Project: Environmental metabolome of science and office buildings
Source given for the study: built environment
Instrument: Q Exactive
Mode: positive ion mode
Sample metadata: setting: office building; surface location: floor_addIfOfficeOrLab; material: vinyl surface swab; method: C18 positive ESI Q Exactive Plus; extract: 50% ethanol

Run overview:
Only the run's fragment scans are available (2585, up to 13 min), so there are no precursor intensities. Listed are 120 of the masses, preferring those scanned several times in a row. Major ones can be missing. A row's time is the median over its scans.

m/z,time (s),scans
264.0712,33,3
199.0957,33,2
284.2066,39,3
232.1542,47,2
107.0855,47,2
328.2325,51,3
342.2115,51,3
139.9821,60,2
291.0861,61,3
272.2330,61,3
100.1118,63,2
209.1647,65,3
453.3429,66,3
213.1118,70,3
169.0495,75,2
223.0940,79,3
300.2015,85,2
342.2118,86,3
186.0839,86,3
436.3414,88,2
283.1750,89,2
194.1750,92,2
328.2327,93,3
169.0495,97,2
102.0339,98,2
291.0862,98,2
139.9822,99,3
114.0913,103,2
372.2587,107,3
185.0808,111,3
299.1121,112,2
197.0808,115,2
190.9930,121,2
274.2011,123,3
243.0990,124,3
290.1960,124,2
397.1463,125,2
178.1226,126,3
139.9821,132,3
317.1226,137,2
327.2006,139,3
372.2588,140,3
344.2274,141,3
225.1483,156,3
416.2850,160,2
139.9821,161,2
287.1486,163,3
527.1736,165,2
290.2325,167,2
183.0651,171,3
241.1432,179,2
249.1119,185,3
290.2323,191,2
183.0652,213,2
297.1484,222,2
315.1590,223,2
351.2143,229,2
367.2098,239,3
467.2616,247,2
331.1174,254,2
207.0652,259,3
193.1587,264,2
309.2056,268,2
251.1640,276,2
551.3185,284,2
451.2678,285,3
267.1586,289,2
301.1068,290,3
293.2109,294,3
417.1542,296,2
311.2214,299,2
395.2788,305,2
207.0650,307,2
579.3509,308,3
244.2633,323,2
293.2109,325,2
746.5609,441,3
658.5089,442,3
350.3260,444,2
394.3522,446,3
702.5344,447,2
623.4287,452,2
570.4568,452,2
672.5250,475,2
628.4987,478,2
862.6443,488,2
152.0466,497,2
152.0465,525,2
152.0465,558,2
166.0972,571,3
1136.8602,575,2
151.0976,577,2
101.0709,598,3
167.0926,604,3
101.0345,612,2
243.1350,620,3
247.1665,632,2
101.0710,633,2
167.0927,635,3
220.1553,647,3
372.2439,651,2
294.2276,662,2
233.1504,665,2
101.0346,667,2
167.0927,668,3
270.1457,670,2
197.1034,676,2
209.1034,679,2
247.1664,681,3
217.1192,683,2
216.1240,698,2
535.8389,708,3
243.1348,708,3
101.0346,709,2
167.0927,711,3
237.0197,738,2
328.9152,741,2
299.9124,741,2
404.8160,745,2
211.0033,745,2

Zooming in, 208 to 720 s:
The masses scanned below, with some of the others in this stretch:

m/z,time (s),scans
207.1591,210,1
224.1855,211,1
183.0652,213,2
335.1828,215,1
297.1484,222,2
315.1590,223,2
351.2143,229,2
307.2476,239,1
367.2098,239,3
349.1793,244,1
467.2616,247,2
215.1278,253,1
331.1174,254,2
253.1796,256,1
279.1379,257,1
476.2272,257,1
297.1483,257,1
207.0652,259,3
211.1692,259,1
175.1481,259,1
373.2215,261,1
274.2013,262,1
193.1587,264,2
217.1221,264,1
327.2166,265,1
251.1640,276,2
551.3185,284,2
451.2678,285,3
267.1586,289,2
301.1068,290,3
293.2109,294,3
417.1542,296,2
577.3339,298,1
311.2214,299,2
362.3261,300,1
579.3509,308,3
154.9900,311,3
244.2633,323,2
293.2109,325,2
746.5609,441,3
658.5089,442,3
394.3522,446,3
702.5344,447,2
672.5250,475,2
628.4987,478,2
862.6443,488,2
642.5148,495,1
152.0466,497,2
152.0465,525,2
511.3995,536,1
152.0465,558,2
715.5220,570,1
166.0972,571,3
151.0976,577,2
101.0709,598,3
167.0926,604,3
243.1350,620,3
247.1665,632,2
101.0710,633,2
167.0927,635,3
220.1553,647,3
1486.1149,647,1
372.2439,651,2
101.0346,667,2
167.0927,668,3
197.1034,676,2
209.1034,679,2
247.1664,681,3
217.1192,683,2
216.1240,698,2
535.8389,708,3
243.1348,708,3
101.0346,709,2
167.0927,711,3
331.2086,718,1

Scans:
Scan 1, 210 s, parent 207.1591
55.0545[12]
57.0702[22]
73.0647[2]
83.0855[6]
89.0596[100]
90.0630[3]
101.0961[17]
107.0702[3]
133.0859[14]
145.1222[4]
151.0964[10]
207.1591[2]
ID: Composition C10H23O4+; not identified further. Estimated probability 1.00. Class: Organooxygen compounds.
Annotated peaks:
- m/z 207.1591 C10H23O4+ (precursor)
- m/z 151.0964 C6H15O4+ (loss of C4H8)
- m/z 133.0859 C6H13O3+ (loss of C4H10O)
- m/z 101.0961 C6H13O+ (loss of C4H10O3)
- m/z 89.0596 C4H9O2+ (loss of C6H14O2)
- m/z 83.0855 C6H11+
- m/z 57.0702 C4H9+ (loss of C6H14O4)
- m/z 55.0545 C4H7+

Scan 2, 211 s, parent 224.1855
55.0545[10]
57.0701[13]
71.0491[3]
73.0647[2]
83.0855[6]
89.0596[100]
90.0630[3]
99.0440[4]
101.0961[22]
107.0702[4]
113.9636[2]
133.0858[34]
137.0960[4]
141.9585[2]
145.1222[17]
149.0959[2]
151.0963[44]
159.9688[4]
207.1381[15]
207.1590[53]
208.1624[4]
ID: [M+NH4]+ of C10H22O4: Triethylene glycol monobutyl ether, CCCCOCCOCCOCCO. Estimated probability 0.95.
Chance of each structure for C10H22O4 [M+NH4]+:
- 0.95 Triethylene glycol monobutyl ether, CCCCOCCOCCOCCO
- 0.05 not listed
Annotated peaks:
- m/z 207.1590 C10H23O4+ (loss of NH3)
- m/z 151.0963 C6H15O4+ from *OCCOCCOCCO
- m/z 145.1222 C8H17O2+ from *CCOCCOCCCC
- m/z 101.0961 C6H13O+ from *CCOCCCC
- m/z 99.0440 C5H7O2+
- m/z 89.0596 C4H9O2+ from *CCOCCO
- m/z 83.0855 C6H11+
- m/z 57.0701 C4H9+ from *CCCC
- m/z 55.0545 C4H7+

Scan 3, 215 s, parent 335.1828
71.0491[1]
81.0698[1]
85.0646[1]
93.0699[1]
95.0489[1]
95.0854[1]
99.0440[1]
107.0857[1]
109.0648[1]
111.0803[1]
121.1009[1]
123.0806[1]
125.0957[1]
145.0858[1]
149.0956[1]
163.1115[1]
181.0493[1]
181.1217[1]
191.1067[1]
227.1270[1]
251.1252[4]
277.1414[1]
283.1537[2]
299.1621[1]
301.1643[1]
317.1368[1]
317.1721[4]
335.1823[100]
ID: Ion C17H28NaO5+, likely [M+Na]+ of C17H28O5; structure open. Estimated probability 0.92.
Annotated peaks:
- m/z 335.1823 C17H28NaO5+ (precursor)
- m/z 317.1721 C17H26NaO4+ (loss of H2O)
- m/z 283.1537 C15H23O5+ (loss of C2H5Na)
- m/z 277.1414 C14H22NaO4+ (loss of C3H6O)
- m/z 251.1252 C12H20NaO4+ (loss of C5H8O)
- m/z 227.1270 C12H19O4+ (loss of C5H9NaO)
- m/z 191.1067 C12H15O2+
- m/z 181.1217 C11H17O2+ (loss of C6H11NaO3)
- m/z 181.0493 C9H9O4+
- m/z 163.1115 C11H15O+ (loss of C6H13NaO4)
- m/z 149.0956 C10H13O+ (loss of C7H15NaO4)
- m/z 145.0858 C7H13O3+ (loss of C10H15NaO2)
- m/z 125.0957 C8H13O+
- m/z 123.0806 C8H11O+
- m/z 121.1009 C9H13+
- m/z 111.0803 C7H11O+
- m/z 109.0648 C7H9O+
- m/z 107.0857 C8H11+
- m/z 99.0440 C5H7O2+
- m/z 95.0854 C7H11+
- m/z 95.0489 C6H7O+
- m/z 93.0699 C7H9+
- m/z 85.0646 C5H9O+
- m/z 81.0698 C6H9+
- m/z 71.0491 C4H7O+

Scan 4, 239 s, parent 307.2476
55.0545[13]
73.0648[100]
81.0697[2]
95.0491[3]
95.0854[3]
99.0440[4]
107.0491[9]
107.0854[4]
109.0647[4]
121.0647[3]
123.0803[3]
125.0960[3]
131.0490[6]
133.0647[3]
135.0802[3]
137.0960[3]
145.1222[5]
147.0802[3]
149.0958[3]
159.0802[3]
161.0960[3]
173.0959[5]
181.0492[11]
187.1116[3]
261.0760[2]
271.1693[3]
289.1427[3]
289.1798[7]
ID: Composition C16H35O5+; not identified further. Estimated probability 0.92.
Chance of each structure for C16H34O5 [M+H]+:
- 0.12 4-[4-[4-(4-hydroxybutoxy)butoxy]butoxy]butan-1-ol, OCCCCOCCCCOCCCCOCCCCO
- 0.88 not listed
Annotated peaks:
- m/z 145.1222 C8H17O2+ (loss of C8H18O3)
- m/z 109.0647 C7H9O+
- m/z 107.0854 C8H11+
- m/z 107.0491 C7H7O+
- m/z 73.0648 C4H9O+
- m/z 55.0545 C4H7+

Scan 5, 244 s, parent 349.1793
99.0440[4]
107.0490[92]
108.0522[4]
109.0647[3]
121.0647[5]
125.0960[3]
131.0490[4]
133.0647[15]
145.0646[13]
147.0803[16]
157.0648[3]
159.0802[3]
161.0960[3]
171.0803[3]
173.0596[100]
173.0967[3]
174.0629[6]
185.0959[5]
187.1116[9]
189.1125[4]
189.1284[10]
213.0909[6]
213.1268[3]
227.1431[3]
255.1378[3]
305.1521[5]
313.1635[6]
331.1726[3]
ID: Ion formula probably C23H25O3+. Estimated probability 0.58.
Annotated peaks:
- m/z 213.0909 C14H13O2+ (loss of C9H12O)
- m/z 187.1116 C13H15O+ (loss of C10H10O2)
- m/z 185.0959 C13H13O+ (loss of C10H12O2)
- m/z 173.0596 C11H9O2+ (loss of C12H16O)
- m/z 147.0803 C10H11O+
- m/z 145.0646 C10H9O+
- m/z 133.0647 C9H9O+
- m/z 131.0490 C9H7O+
- m/z 121.0647 C8H9O+
- m/z 107.0490 C7H7O+
- m/z 99.0440 C5H7O2+

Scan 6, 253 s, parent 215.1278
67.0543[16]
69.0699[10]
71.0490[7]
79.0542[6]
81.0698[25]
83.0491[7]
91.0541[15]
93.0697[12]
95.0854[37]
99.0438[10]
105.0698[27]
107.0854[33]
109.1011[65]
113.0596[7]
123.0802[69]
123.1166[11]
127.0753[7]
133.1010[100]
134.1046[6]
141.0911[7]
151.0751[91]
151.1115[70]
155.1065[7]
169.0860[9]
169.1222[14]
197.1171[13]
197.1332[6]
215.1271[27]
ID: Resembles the [M+H-H2O]+ spectrum of 3-hydroxy-4-decenoic acid (CCCCCC=CC(O)CC(=O)O, m/z 169.1223); the precursor differs by +CH2O2. That gives C11H19O4+. Treat the relationship as a lead only.
Annotated peaks:
- m/z 215.1271 C11H19O4+ (precursor)
- m/z 197.1171 C11H17O3+ (loss of H2O)
- m/z 169.1222 C10H17O2+ (loss of CH2O2)
- m/z 169.0860 C9H13O3+ (loss of C2H6O)
- m/z 155.1065 C9H15O2+ (loss of C2H4O2)
- m/z 151.1115 C10H15O+ (loss of CH2O2 + H2O)
- m/z 151.0751 C9H11O2+
- m/z 141.0911 C8H13O2+ (loss of C3H6O2)
- m/z 133.1010 C10H13+
- m/z 127.0753 C7H11O2+ (loss of C4H8O2)
- m/z 123.1166 C9H15+ (loss of C2H4O4)
- m/z 123.0802 C8H11O+ (loss of C3H8O3)
- m/z 113.0596 C6H9O2+ (loss of C5H10O2)
- m/z 109.1011 C8H13+ (loss of C3H6O4)
- m/z 107.0854 C8H11+ (loss of C3H8O4)
- m/z 105.0698 C8H9+
- m/z 99.0438 C5H7O2+ (loss of C6H12O2)
- m/z 95.0854 C7H11+ (loss of C4H8O4)
- m/z 93.0697 C7H9+ (loss of C4H10O4)
- m/z 91.0541 C7H7+
- m/z 83.0491 C5H7O+ (loss of C6H12O3)
- m/z 81.0698 C6H9+ (loss of C5H10O4)
- m/z 79.0542 C6H7+ (loss of C5H12O4)
- m/z 71.0490 C4H7O+ (loss of C7H12O3)
- m/z 69.0699 C5H9+ (loss of C6H10O4)
- m/z 67.0543 C5H7+ (loss of C6H12O4)

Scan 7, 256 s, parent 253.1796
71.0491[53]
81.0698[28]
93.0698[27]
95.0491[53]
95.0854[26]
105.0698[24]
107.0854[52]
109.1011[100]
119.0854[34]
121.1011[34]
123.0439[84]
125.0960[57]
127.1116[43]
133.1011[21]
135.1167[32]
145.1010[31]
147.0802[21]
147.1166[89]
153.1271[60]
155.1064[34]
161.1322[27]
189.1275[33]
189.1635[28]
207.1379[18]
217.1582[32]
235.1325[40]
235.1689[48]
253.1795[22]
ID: Composition C15H25O3+; not identified further. Estimated probability 1.00.
Annotated peaks:
- m/z 253.1795 C15H25O3+ (precursor)
- m/z 235.1689 C15H23O2+ (loss of H2O)
- m/z 217.1582 C15H21O+ (loss of 2 H2O)
- m/z 207.1379 C13H19O2+ (loss of C2H6O)
- m/z 189.1635 C14H21+ (loss of CH2O2 + H2O)
- m/z 189.1275 C13H17O+
- m/z 161.1322 C12H17+ (loss of C3H8O3)
- m/z 155.1064 C9H15O2+ (loss of C6H10O)
- m/z 153.1271 C10H17O+ (loss of C5H8O2)
- m/z 147.1166 C11H15+ (loss of C4H10O3)
- m/z 135.1167 C10H15+ (loss of C5H10O3)
- m/z 133.1011 C10H13+ (loss of C5H12O3)
- m/z 127.1116 C8H15O+ (loss of C7H10O2)
- m/z 125.0960 C8H13O+ (loss of C7H12O2)
- m/z 123.0439 C7H7O2+ (loss of C8H18O)
- m/z 121.1011 C9H13+ (loss of C6H12O3)
- m/z 119.0854 C9H11+ (loss of C6H14O3)
- m/z 109.1011 C8H13+ (loss of C7H12O3)
- m/z 107.0854 C8H11+ (loss of C7H14O3)
- m/z 105.0698 C8H9+ (loss of C7H16O3)
- m/z 95.0854 C7H11+ (loss of C8H14O3)
- m/z 95.0491 C6H7O+ (loss of C9H18O2)
- m/z 93.0698 C7H9+ (loss of C8H16O3)
- m/z 81.0698 C6H9+ (loss of C9H16O3)
- m/z 71.0491 C4H7O+ (loss of C11H18O2)

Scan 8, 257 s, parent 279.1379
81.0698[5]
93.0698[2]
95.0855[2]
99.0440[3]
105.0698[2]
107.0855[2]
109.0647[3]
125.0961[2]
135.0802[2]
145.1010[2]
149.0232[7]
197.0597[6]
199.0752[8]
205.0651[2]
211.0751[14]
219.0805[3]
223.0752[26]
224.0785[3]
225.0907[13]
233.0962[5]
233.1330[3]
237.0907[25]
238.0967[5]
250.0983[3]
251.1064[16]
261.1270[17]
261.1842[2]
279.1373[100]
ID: Composition C19H19O2+; not identified further. Estimated probability 1.00.
Annotated peaks:
- m/z 279.1373 C19H19O2+ (precursor)
- m/z 261.1270 C19H17O+ (loss of H2O)
- m/z 251.1064 C17H15O2+ (loss of C2H4)
- m/z 250.0983 C17H14O2+•
- m/z 237.0907 C16H13O2+ (loss of C3H6)
- m/z 233.1330 C18H17+ (loss of CH2O2)
- m/z 233.0962 C17H13O+ (loss of C2H6O)
- m/z 225.0907 C15H13O2+ (loss of C4H6)
- m/z 223.0752 C15H11O2+ (loss of C4H8)
- m/z 219.0805 C16H11O+ (loss of C3H8O)
- m/z 211.0751 C14H11O2+ (loss of C5H8)
- m/z 205.0651 C15H9O+ (loss of C4H10O)
- m/z 199.0752 C13H11O2+ (loss of C6H8)
- m/z 197.0597 C13H9O2+ (loss of C6H10)
- m/z 145.1010 C11H13+ (loss of C8H6O2)
- m/z 135.0802 C9H11O+ (loss of C10H8O)
- m/z 125.0961 C8H13O+ (loss of C11H6O)
- m/z 109.0647 C7H9O+ (loss of C12H10O)
- m/z 107.0855 C8H11+ (loss of C11H8O2)
- m/z 105.0698 C8H9+ (loss of C11H10O2)
- m/z 99.0440 C5H7O2+ (loss of C14H12)
- m/z 95.0855 C7H11+ (loss of C12H8O2)
- m/z 93.0698 C7H9+ (loss of C12H10O2)
- m/z 81.0698 C6H9+ (loss of C13H10O2)

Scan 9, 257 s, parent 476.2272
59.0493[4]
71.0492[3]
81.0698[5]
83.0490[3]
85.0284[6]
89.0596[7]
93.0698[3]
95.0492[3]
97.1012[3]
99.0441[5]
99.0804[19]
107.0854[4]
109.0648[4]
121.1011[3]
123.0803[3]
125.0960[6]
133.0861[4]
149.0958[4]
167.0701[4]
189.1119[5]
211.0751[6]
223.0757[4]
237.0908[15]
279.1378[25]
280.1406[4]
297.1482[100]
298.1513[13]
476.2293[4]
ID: Ion C25H34NO8+, likely [M+NH4]+ of C25H30O8; structure open. Estimated probability 0.97.
Chance of each structure for C25H30O8 [M+NH4]+:
- 0.14 O=C1CCCCc2ccc(O)c(c2)-c2cc(ccc2OC2OC(CO)C(O)C(O)C2O)CC1
- 0.11 O=C1CCCCc2ccc(OC3OC(CO)C(O)C(O)C3O)c(c2)Oc2ccc(cc2)CC1
- 0.75 not listed
Annotated peaks:
- m/z 476.2293 C25H34NO8+ (precursor)
- m/z 297.1482 C19H21O3+ (loss of C6H13NO5)
- m/z 279.1378 C19H19O2+ (loss of C6H15NO6)
- m/z 237.0908 C16H13O2+
- m/z 211.0751 C14H11O2+
- m/z 189.1119 C9H17O4+
- m/z 149.0958 C10H13O+
- m/z 133.0861 C6H13O3+
- m/z 125.0960 C8H13O+
- m/z 107.0854 C8H11+
- m/z 99.0804 C6H11O+
- m/z 99.0441 C5H7O2+
- m/z 89.0596 C4H9O2+
- m/z 85.0284 C4H5O2+
- m/z 81.0698 C6H9+
- m/z 59.0493 C3H7O+

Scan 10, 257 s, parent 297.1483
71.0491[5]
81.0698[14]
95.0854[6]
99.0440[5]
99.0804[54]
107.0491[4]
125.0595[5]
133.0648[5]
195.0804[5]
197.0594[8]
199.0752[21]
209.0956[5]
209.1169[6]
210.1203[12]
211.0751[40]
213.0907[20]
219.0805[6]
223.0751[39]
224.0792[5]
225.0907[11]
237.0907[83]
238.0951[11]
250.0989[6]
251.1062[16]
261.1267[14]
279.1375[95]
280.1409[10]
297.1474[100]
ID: Composition C19H21O3+; not identified further. Estimated probability 1.00.
Annotated peaks:
- m/z 297.1474 C19H21O3+ (precursor)
- m/z 279.1375 C19H19O2+ (loss of H2O)
- m/z 261.1267 C19H17O+ (loss of 2 H2O)
- m/z 251.1062 C17H15O2+ (loss of C2H6O)
- m/z 237.0907 C16H13O2+ (loss of C3H8O)
- m/z 225.0907 C15H13O2+ (loss of C4H8O)
- m/z 223.0751 C15H11O2+ (loss of C4H10O)
- m/z 219.0805 C16H11O+
- m/z 213.0907 C14H13O2+ (loss of C5H8O)
- m/z 211.0751 C14H11O2+ (loss of C5H10O)
- m/z 209.1169 C12H17O3+ (loss of C7H4)
- m/z 209.0956 C15H13O+ (loss of C4H8O2)
- m/z 199.0752 C13H11O2+ (loss of C6H10O)
- m/z 197.0594 C13H9O2+ (loss of C6H12O)
- m/z 195.0804 C14H11O+ (loss of C5H10O2)
- m/z 133.0648 C9H9O+ (loss of C10H12O2)
- m/z 125.0595 C7H9O2+ (loss of C12H12O)
- m/z 107.0491 C7H7O+ (loss of C12H14O2)
- m/z 99.0804 C6H11O+ (loss of C13H10O2)
- m/z 99.0440 C5H7O2+ (loss of C14H14O)
- m/z 95.0854 C7H11+
- m/z 81.0698 C6H9+
- m/z 71.0491 C4H7O+

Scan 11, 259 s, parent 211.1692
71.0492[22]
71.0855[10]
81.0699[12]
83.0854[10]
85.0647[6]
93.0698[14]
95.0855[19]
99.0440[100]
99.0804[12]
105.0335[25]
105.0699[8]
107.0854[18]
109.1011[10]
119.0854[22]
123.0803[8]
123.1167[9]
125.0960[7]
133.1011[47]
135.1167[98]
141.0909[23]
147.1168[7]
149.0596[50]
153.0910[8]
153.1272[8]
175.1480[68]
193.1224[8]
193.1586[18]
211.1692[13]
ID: Composition C13H23O2+; not identified further. Estimated probability 1.00.
Annotated peaks:
- m/z 211.1692 C13H23O2+ (precursor)
- m/z 193.1586 C13H21O+ (loss of H2O)
- m/z 175.1480 C13H19+ (loss of 2 H2O)
- m/z 153.1272 C10H17O+ (loss of C3H6O)
- m/z 153.0910 C9H13O2+ (loss of C4H10)
- m/z 147.1168 C11H15+
- m/z 141.0909 C8H13O2+ (loss of C5H10)
- m/z 135.1167 C10H15+ (loss of C3H8O2)
- m/z 133.1011 C10H13+
- m/z 125.0960 C8H13O+ (loss of C5H10O)
- m/z 123.1167 C9H15+ (loss of C4H8O2)
- m/z 123.0803 C8H11O+ (loss of C5H12O)
- m/z 109.1011 C8H13+ (loss of C5H10O2)
- m/z 107.0854 C8H11+ (loss of C5H12O2)
- m/z 105.0699 C8H9+
- m/z 99.0804 C6H11O+ (loss of C7H12O)
- m/z 99.0440 C5H7O2+ (loss of C8H16)
- m/z 95.0855 C7H11+ (loss of C6H12O2)
- m/z 93.0698 C7H9+ (loss of C6H14O2)
- m/z 85.0647 C5H9O+ (loss of C8H14O)
- m/z 83.0854 C6H11+ (loss of C7H12O2)
- m/z 81.0699 C6H9+ (loss of C7H14O2)
- m/z 71.0855 C5H11+ (loss of C8H12O2)
- m/z 71.0492 C4H7O+ (loss of C9H16O)

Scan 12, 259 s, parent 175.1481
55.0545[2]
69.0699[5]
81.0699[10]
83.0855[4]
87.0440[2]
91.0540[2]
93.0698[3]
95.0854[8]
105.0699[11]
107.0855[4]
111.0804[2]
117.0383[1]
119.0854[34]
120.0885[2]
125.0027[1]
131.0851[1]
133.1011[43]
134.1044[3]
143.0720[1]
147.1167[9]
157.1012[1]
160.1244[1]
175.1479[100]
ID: Composition C13H19+; not identified further. Estimated probability 1.00.
Chance of each structure for C13H20O [M+H-H2O]+:
- 0.12 2,5,5-trimethyl-1,3,6,7-tetrahydronaphthalen-2-ol, CC1(O)CC=C2C(=CCCC2(C)C)C1
- 0.03 CC1=CC2=CC(O)CC(C)(C)C2CC1 (in silico)
- 0.85 not listed
Annotated peaks:
- m/z 175.1479 C13H19+ (precursor)
- m/z 147.1167 C11H15+ (loss of C2H4)
- m/z 133.1011 C10H13+ (loss of C3H6)
- m/z 119.0854 C9H11+ (loss of C4H8)
- m/z 107.0855 C8H11+ (loss of C5H8)
- m/z 105.0699 C8H9+ (loss of C5H10)
- m/z 95.0854 C7H11+ (loss of C6H8)
- m/z 93.0698 C7H9+ (loss of C6H10)
- m/z 91.0540 C7H7+ (loss of C6H12)
- m/z 83.0855 C6H11+ (loss of C7H8)
- m/z 81.0699 C6H9+ (loss of C7H10)
- m/z 69.0699 C5H9+ (loss of C8H10)
- m/z 55.0545 C4H7+ (loss of C9H12)

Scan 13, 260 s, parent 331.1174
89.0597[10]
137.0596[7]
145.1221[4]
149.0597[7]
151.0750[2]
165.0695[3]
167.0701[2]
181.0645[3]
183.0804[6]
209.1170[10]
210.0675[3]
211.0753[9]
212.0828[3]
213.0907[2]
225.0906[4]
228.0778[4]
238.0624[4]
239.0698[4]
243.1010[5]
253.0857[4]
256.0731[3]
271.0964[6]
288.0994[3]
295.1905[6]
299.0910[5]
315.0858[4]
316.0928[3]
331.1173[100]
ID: Ion C18H19O6+, likely [M+H]+ of C18H18O6; structure open. Estimated probability 0.85.
Annotated peaks:
- m/z 331.1173 C18H19O6+ (precursor)
- m/z 315.0858 C17H15O6+ (loss of CH4)
- m/z 299.0910 C17H15O5+ (loss of CH4O)
- m/z 288.0994 C16H16O5+•
- m/z 271.0964 C16H15O4+ (loss of C2H4O2)
- m/z 256.0731 C15H12O4+•
- m/z 253.0857 C16H13O3+ (loss of C2H6O3)
- m/z 243.1010 C15H15O3+ (loss of C3H4O3)
- m/z 239.0698 C15H11O3+ (loss of C3H8O3)
- m/z 238.0624 C15H10O3+•
- m/z 228.0778 C14H12O3+•
- m/z 225.0906 C15H13O2+ (loss of C3H6O4)
- m/z 213.0907 C14H13O2+ (loss of C4H6O4)
- m/z 212.0828 C14H12O2+•
- m/z 211.0753 C14H11O2+ (loss of C4H8O4)
- m/z 210.0675 C14H10O2+•
- m/z 183.0804 C13H11O+ (loss of C5H8O5)
- m/z 181.0645 C13H9O+ (loss of C5H10O5)
- m/z 167.0701 C9H11O3+ (loss of C9H8O3)
- m/z 165.0695 C13H9+ (loss of C5H10O6)
- m/z 151.0750 C9H11O2+ (loss of C9H8O4)
- m/z 149.0597 C9H9O2+ (loss of C9H10O4)
- m/z 137.0596 C8H9O2+ (loss of C10H10O4)
- m/z 89.0597 C4H9O2+

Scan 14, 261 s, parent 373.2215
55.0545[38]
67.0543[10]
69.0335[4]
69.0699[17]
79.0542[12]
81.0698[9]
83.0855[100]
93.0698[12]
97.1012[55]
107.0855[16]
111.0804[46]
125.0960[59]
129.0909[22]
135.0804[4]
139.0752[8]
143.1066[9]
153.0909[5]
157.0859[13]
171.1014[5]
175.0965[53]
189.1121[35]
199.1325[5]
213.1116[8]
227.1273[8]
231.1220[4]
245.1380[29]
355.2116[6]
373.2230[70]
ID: Ion formula probably C19H33O7+. Estimated probability 0.88.
Annotated peaks:
- m/z 373.2230 C19H33O7+ (precursor)
- m/z 355.2116 C19H31O6+ (loss of H2O)
- m/z 245.1380 C12H21O5+ (loss of C7H12O2)
- m/z 231.1220 C11H19O5+ (loss of C8H14O2)
- m/z 227.1273 C12H19O4+ (loss of C7H14O3)
- m/z 213.1116 C11H17O4+ (loss of C8H16O3)
- m/z 199.1325 C11H19O3+ (loss of C8H14O4)
- m/z 189.1121 C9H17O4+ (loss of C10H16O3)
- m/z 175.0965 C8H15O4+ (loss of C11H18O3)
- m/z 171.1014 C9H15O3+
- m/z 157.0859 C8H13O3+
- m/z 153.0909 C9H13O2+
- m/z 143.1066 C8H15O2+
- m/z 139.0752 C8H11O2+
- m/z 135.0804 C9H11O+
- m/z 129.0909 C7H13O2+
- m/z 125.0960 C8H13O+
- m/z 111.0804 C7H11O+
- m/z 107.0855 C8H11+
- m/z 97.1012 C7H13+
- m/z 93.0698 C7H9+
- m/z 83.0855 C6H11+
- m/z 81.0698 C6H9+
- m/z 79.0542 C6H7+
- m/z 69.0699 C5H9+
- m/z 69.0335 C4H5O+
- m/z 67.0543 C5H7+
- m/z 55.0545 C4H7+

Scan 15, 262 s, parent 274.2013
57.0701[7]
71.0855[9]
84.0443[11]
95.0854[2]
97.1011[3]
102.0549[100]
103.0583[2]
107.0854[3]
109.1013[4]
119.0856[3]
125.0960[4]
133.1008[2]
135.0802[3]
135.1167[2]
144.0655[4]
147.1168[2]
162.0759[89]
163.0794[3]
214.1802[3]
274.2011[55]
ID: Ion C14H28NO4+, likely [M+H]+ of C14H27NO4; structure open. Estimated probability 0.90.
Chance of each structure for C14H27NO4 [M+H]+:
- 0.07 CCCCCC(CC)NC(CCCC(=O)O)C(=O)O
- 0.07 3-[2-carboxyethyl(octan-3-yl)amino]propanoic acid, CCCCCC(CC)N(CCC(=O)O)CCC(=O)O
- 0.86 not listed
Annotated peaks:
- m/z 274.2011 C14H28NO4+ (precursor)
- m/z 162.0759 C6H12NO4+ (loss of C8H16)
- m/z 102.0549 C4H8NO2+ (loss of C10H20O2)
- m/z 84.0443 C4H6NO+ (loss of C10H22O3)
- m/z 71.0855 C5H11+
- m/z 57.0701 C4H9+

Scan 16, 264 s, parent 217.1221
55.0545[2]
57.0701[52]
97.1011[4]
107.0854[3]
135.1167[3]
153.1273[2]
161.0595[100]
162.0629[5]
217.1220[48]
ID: Composition C14H17O2+; not identified further. Estimated probability 0.99.
Annotated peaks:
- m/z 217.1220 C14H17O2+ (precursor)
- m/z 161.0595 C10H9O2+ (loss of C4H8)
- m/z 57.0701 C4H9+ (loss of C10H8O2)

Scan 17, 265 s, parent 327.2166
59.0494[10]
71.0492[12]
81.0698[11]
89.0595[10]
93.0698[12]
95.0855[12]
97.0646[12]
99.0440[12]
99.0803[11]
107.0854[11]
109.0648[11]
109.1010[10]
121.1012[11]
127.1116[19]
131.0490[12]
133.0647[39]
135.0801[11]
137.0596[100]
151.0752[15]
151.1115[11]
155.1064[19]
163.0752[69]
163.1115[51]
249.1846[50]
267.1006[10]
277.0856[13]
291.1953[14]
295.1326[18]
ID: Composition C18H31O5+; not identified further. Estimated probability 0.93.
Annotated peaks:
- m/z 291.1953 C18H27O3+ (loss of 2 H2O)
- m/z 249.1846 C16H25O2+ (loss of C2H6O3)
- m/z 163.1115 C11H15O+ (loss of C7H16O4)
- m/z 163.0752 C10H11O2+
- m/z 155.1064 C9H15O2+ (loss of C9H16O3)
- m/z 151.1115 C10H15O+ (loss of C8H16O4)
- m/z 151.0752 C9H11O2+ (loss of C9H20O3)
- m/z 137.0596 C8H9O2+ (loss of C10H22O3)
- m/z 135.0801 C9H11O+ (loss of C9H20O4)
- m/z 133.0647 C9H9O+
- m/z 131.0490 C9H7O+
- m/z 127.1116 C8H15O+
- m/z 121.1012 C9H13+
- m/z 109.1010 C8H13+
- m/z 109.0648 C7H9O+
- m/z 107.0854 C8H11+
- m/z 99.0803 C6H11O+
- m/z 99.0440 C5H7O2+
- m/z 97.0646 C6H9O+
- m/z 95.0855 C7H11+
- m/z 93.0698 C7H9+
- m/z 81.0698 C6H9+
- m/z 71.0492 C4H7O+
- m/z 59.0494 C3H7O+

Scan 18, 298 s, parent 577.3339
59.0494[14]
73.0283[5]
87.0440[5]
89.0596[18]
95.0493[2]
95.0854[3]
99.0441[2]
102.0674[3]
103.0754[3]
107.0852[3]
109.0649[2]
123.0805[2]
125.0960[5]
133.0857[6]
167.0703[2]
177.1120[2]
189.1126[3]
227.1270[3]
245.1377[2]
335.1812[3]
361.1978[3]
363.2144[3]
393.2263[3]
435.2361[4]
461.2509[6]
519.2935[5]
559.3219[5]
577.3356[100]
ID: Ion formula probably C30H50NaO9+. Estimated probability 0.63.
Annotated peaks:
- m/z 577.3356 C30H50NaO9+ (precursor)
- m/z 559.3219 C30H48NaO8+ (loss of H2O)
- m/z 461.2509 C24H38NaO7+ (loss of C6H12O2)
- m/z 393.2263 C22H33O6+ (loss of C8H17NaO3)
- m/z 363.2144 C19H32NaO5+
- m/z 361.1978 C19H30NaO5+
- m/z 245.1377 C12H21O5+
- m/z 227.1270 C12H19O4+
- m/z 189.1126 C9H17O4+
- m/z 177.1120 C8H17O4+
- m/z 167.0703 C9H11O3+
- m/z 133.0857 C6H13O3+
- m/z 125.0960 C8H13O+
- m/z 123.0805 C8H11O+
- m/z 109.0649 C7H9O+
- m/z 107.0852 C8H11+
- m/z 103.0754 C5H11O2+
- m/z 99.0441 C5H7O2+
- m/z 95.0854 C7H11+
- m/z 95.0493 C6H7O+
- m/z 89.0596 C4H9O2+
- m/z 87.0440 C4H7O2+
- m/z 73.0283 C3H5O2+
- m/z 59.0494 C3H7O+

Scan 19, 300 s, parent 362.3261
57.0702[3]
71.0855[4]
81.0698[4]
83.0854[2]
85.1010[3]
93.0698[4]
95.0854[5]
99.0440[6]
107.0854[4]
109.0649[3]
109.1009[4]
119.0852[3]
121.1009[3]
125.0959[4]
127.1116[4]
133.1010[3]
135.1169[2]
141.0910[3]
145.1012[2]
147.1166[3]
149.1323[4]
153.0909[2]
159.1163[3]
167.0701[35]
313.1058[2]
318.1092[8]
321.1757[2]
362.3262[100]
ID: Composition C20H44NO4+; not identified further. This scan alone may not settle the call.

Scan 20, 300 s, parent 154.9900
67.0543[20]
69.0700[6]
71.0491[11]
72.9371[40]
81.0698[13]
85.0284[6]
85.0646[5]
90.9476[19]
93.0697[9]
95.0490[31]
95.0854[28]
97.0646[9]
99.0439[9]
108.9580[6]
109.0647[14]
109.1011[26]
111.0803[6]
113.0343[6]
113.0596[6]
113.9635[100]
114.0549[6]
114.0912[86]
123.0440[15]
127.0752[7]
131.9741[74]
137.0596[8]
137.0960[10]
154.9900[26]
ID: Reads as iron adduct ion (FeC4H7N2O+). Estimated probability 0.93.

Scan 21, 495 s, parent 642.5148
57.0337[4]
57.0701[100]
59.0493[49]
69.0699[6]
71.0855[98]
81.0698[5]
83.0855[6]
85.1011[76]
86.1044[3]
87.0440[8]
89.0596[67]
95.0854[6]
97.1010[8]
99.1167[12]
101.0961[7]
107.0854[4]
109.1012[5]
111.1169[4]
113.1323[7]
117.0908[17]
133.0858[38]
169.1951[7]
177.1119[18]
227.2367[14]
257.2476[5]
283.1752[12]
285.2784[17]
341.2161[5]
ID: Ion C33H72NO10+, likely [M+NH4]+ of C33H68O10; structure open. Estimated probability 0.96.
Chance of each structure for C33H68O10 [M+NH4]+:
- 0.15 CCCCCCCCCCCCOCC(C)OCC(C)OCC(C)OCCOCCOCCOCCOCCOCCO
- 0.06 CCCCCCCCCCCCCOCC(C)OCC(C)OCCOCCOCCOCCOCCOCCOCCO
- 0.79 not listed
Annotated peaks:
- m/z 341.2161 C15H33O8+
- m/z 285.2784 C18H37O2+
- m/z 283.1752 C12H27O7+
- m/z 257.2476 C16H33O2+
- m/z 227.2367 C15H31O+
- m/z 177.1119 C8H17O4+
- m/z 169.1951 C12H25+
- m/z 133.0858 C6H13O3+
- m/z 117.0908 C6H13O2+
- m/z 113.1323 C8H17+
- m/z 111.1169 C8H15+
- m/z 109.1012 C8H13+
- m/z 107.0854 C8H11+
- m/z 101.0961 C6H13O+
- m/z 99.1167 C7H15+
- m/z 97.1010 C7H13+
- m/z 95.0854 C7H11+
- m/z 89.0596 C4H9O2+
- m/z 87.0440 C4H7O2+
- m/z 85.1011 C6H13+
- m/z 83.0855 C6H11+
- m/z 81.0698 C6H9+
- m/z 71.0855 C5H11+
- m/z 69.0699 C5H9+
- m/z 59.0493 C3H7O+
- m/z 57.0701 C4H9+

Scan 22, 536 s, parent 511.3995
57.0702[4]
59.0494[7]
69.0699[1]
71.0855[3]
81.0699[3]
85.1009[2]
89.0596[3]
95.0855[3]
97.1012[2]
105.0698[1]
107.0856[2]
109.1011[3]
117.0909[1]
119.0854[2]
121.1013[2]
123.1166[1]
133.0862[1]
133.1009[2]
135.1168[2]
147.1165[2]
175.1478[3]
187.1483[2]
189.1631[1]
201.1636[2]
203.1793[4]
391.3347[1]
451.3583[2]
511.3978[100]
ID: Ion formula probably C30H55O6+. This scan alone may not settle the call. Estimated probability 0.72.
Annotated peaks:
- m/z 511.3978 C30H55O6+ (precursor)
- m/z 391.3347 C29H43+
- m/z 203.1793 C15H23+
- m/z 201.1636 C15H21+
- m/z 189.1631 C14H21+
- m/z 187.1483 C14H19+
- m/z 175.1478 C13H19+
- m/z 147.1165 C11H15+
- m/z 135.1168 C10H15+
- m/z 133.1009 C10H13+
- m/z 123.1166 C9H15+
- m/z 121.1013 C9H13+
- m/z 119.0854 C9H11+
- m/z 117.0909 C6H13O2+
- m/z 109.1011 C8H13+
- m/z 107.0856 C8H11+
- m/z 105.0698 C8H9+
- m/z 97.1012 C7H13+
- m/z 95.0855 C7H11+
- m/z 85.1009 C6H13+
- m/z 81.0699 C6H9+
- m/z 71.0855 C5H11+
- m/z 69.0699 C5H9+
- m/z 59.0494 C3H7O+
- m/z 57.0702 C4H9+

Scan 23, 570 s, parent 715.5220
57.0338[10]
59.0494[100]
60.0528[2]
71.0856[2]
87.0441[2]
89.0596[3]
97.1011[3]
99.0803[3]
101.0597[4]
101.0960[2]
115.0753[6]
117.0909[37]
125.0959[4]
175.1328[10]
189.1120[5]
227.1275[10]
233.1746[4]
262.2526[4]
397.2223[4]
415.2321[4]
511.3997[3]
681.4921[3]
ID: Likely PPG (12), CC(O)COC(C)COC(C)COC(C)COC(C)COC(C)COC(C)COC(C)COC(C)COC(C)COC(C)COC(C)CO or a close isomer (C36H74O13, [M+H]+). Estimated probability 0.87.
Chance of each structure for C36H74O13 [M+H]+:
- 0.42 PPG (12), CC(O)COC(C)COC(C)COC(C)COC(C)COC(C)COC(C)COC(C)COC(C)COC(C)COC(C)COC(C)CO
- 0.58 not listed
Annotated peaks:
- m/z 233.1746 C12H25O4+
- m/z 227.1275 C12H19O4+
- m/z 189.1120 C9H17O4+
- m/z 175.1328 C9H19O3+
- m/z 125.0959 C8H13O+
- m/z 117.0909 C6H13O2+
- m/z 115.0753 C6H11O2+
- m/z 59.0494 C3H7O+
- m/z 57.0338 C3H5O+

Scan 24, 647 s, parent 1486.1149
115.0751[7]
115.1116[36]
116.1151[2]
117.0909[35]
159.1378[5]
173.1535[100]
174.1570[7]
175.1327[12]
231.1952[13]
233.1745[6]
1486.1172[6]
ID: Small ions: 173.1535 C10H21O2+, 117.0909 C6H13O2+, 115.1116 C7H15O+, 115.0751 C6H11O2+. No formula scored well. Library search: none.

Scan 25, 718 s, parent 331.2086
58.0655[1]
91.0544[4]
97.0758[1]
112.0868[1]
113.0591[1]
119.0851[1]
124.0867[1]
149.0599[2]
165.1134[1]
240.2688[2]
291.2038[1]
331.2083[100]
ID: Ion formula probably C13H27N6O4+. This spectrum alone may not be enough to confirm it. Estimated probability 0.60.
Annotated peaks:
- m/z 331.2083 C13H27N6O4+ (precursor)
- m/z 165.1134 C8H13N4+ (loss of C5H14N2O4)
- m/z 149.0599 C9H9O2+
- m/z 124.0867 C6H10N3+
- m/z 119.0851 C9H11+
- m/z 113.0591 C6H9O2+
- m/z 112.0868 C5H10N3+
- m/z 97.0758 C5H9N2+
- m/z 91.0544 C7H7+
- m/z 58.0655 C3H8N+

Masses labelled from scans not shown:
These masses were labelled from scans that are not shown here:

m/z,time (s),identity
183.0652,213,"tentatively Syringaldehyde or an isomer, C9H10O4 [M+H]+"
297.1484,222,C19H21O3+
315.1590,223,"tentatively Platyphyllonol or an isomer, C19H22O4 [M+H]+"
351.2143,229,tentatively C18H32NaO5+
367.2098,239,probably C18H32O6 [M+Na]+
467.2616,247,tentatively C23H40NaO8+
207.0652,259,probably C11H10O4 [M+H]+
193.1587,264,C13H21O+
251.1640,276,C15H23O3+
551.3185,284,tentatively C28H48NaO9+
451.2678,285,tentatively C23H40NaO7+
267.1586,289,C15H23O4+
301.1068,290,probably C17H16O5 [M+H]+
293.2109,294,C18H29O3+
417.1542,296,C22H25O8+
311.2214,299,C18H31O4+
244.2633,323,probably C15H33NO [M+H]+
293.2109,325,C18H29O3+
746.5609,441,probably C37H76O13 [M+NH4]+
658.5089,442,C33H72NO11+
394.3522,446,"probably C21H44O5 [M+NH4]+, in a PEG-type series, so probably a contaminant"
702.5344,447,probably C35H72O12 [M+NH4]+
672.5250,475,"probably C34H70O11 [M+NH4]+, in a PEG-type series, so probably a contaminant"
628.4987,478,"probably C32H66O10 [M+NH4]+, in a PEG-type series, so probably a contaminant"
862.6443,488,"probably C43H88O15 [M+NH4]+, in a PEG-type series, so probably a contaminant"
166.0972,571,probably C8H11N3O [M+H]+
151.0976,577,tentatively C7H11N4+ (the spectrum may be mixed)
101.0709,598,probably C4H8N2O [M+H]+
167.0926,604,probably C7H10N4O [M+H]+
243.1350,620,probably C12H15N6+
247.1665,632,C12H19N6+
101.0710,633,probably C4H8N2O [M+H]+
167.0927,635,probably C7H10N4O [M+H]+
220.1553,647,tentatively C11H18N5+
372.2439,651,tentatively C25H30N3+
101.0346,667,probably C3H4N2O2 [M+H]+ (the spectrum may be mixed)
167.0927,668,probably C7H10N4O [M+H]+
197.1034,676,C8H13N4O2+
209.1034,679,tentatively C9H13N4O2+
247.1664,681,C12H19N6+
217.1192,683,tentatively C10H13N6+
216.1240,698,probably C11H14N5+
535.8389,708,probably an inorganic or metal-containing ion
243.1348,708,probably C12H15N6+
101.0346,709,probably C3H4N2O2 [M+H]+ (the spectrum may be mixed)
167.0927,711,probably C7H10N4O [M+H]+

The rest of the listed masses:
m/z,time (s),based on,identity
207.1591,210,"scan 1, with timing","probably [M+H]+ of the molecule that gives 224.1855 (Triethylene glycol monobutyl ether), usually a lab contaminant"
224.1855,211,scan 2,"Triethylene glycol monobutyl ether, C10H22O4 [M+NH4]+, usually a lab contaminant"
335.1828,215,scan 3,probably C17H28O5 [M+Na]+
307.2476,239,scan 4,C16H35O5+
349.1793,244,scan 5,tentatively C23H25O3+
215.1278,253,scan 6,C11H19O4+
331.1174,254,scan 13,probably C18H18O6 [M+H]+
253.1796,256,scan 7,C15H25O3+
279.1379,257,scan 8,C19H19O2+
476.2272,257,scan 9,probably C25H30O8 [M+NH4]+
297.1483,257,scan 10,C19H21O3+
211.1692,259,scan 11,C13H23O2+
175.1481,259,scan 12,C13H19+
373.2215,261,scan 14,tentatively C19H33O7+
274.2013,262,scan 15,probably C14H27NO4 [M+H]+
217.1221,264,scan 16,C14H17O2+
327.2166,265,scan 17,C18H31O5+
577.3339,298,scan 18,tentatively C30H50NaO9+
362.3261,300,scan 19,probably C20H44NO4+
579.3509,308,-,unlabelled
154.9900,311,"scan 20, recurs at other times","probably an iron adduct ion (perhaps background, or a peak's tail)"
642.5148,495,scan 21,"probably C33H68O10 [M+NH4]+, in a PEG-type series, so probably a contaminant"
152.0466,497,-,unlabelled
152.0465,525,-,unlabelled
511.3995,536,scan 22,tentatively C30H55O6+
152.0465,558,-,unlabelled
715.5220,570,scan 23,"likely PPG (12) or an isomer, C36H74O13 [M+H]+, usually a lab contaminant"
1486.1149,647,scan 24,unlabelled
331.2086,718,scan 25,tentatively C13H27N6O4+

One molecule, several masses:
- At 211 s, 2 masses probably come from one molecule, Triethylene glycol monobutyl ether (C10H22O4), usually a lab contaminant: 224.1855 [M+NH4]+ and 207.1591 [M+H]+.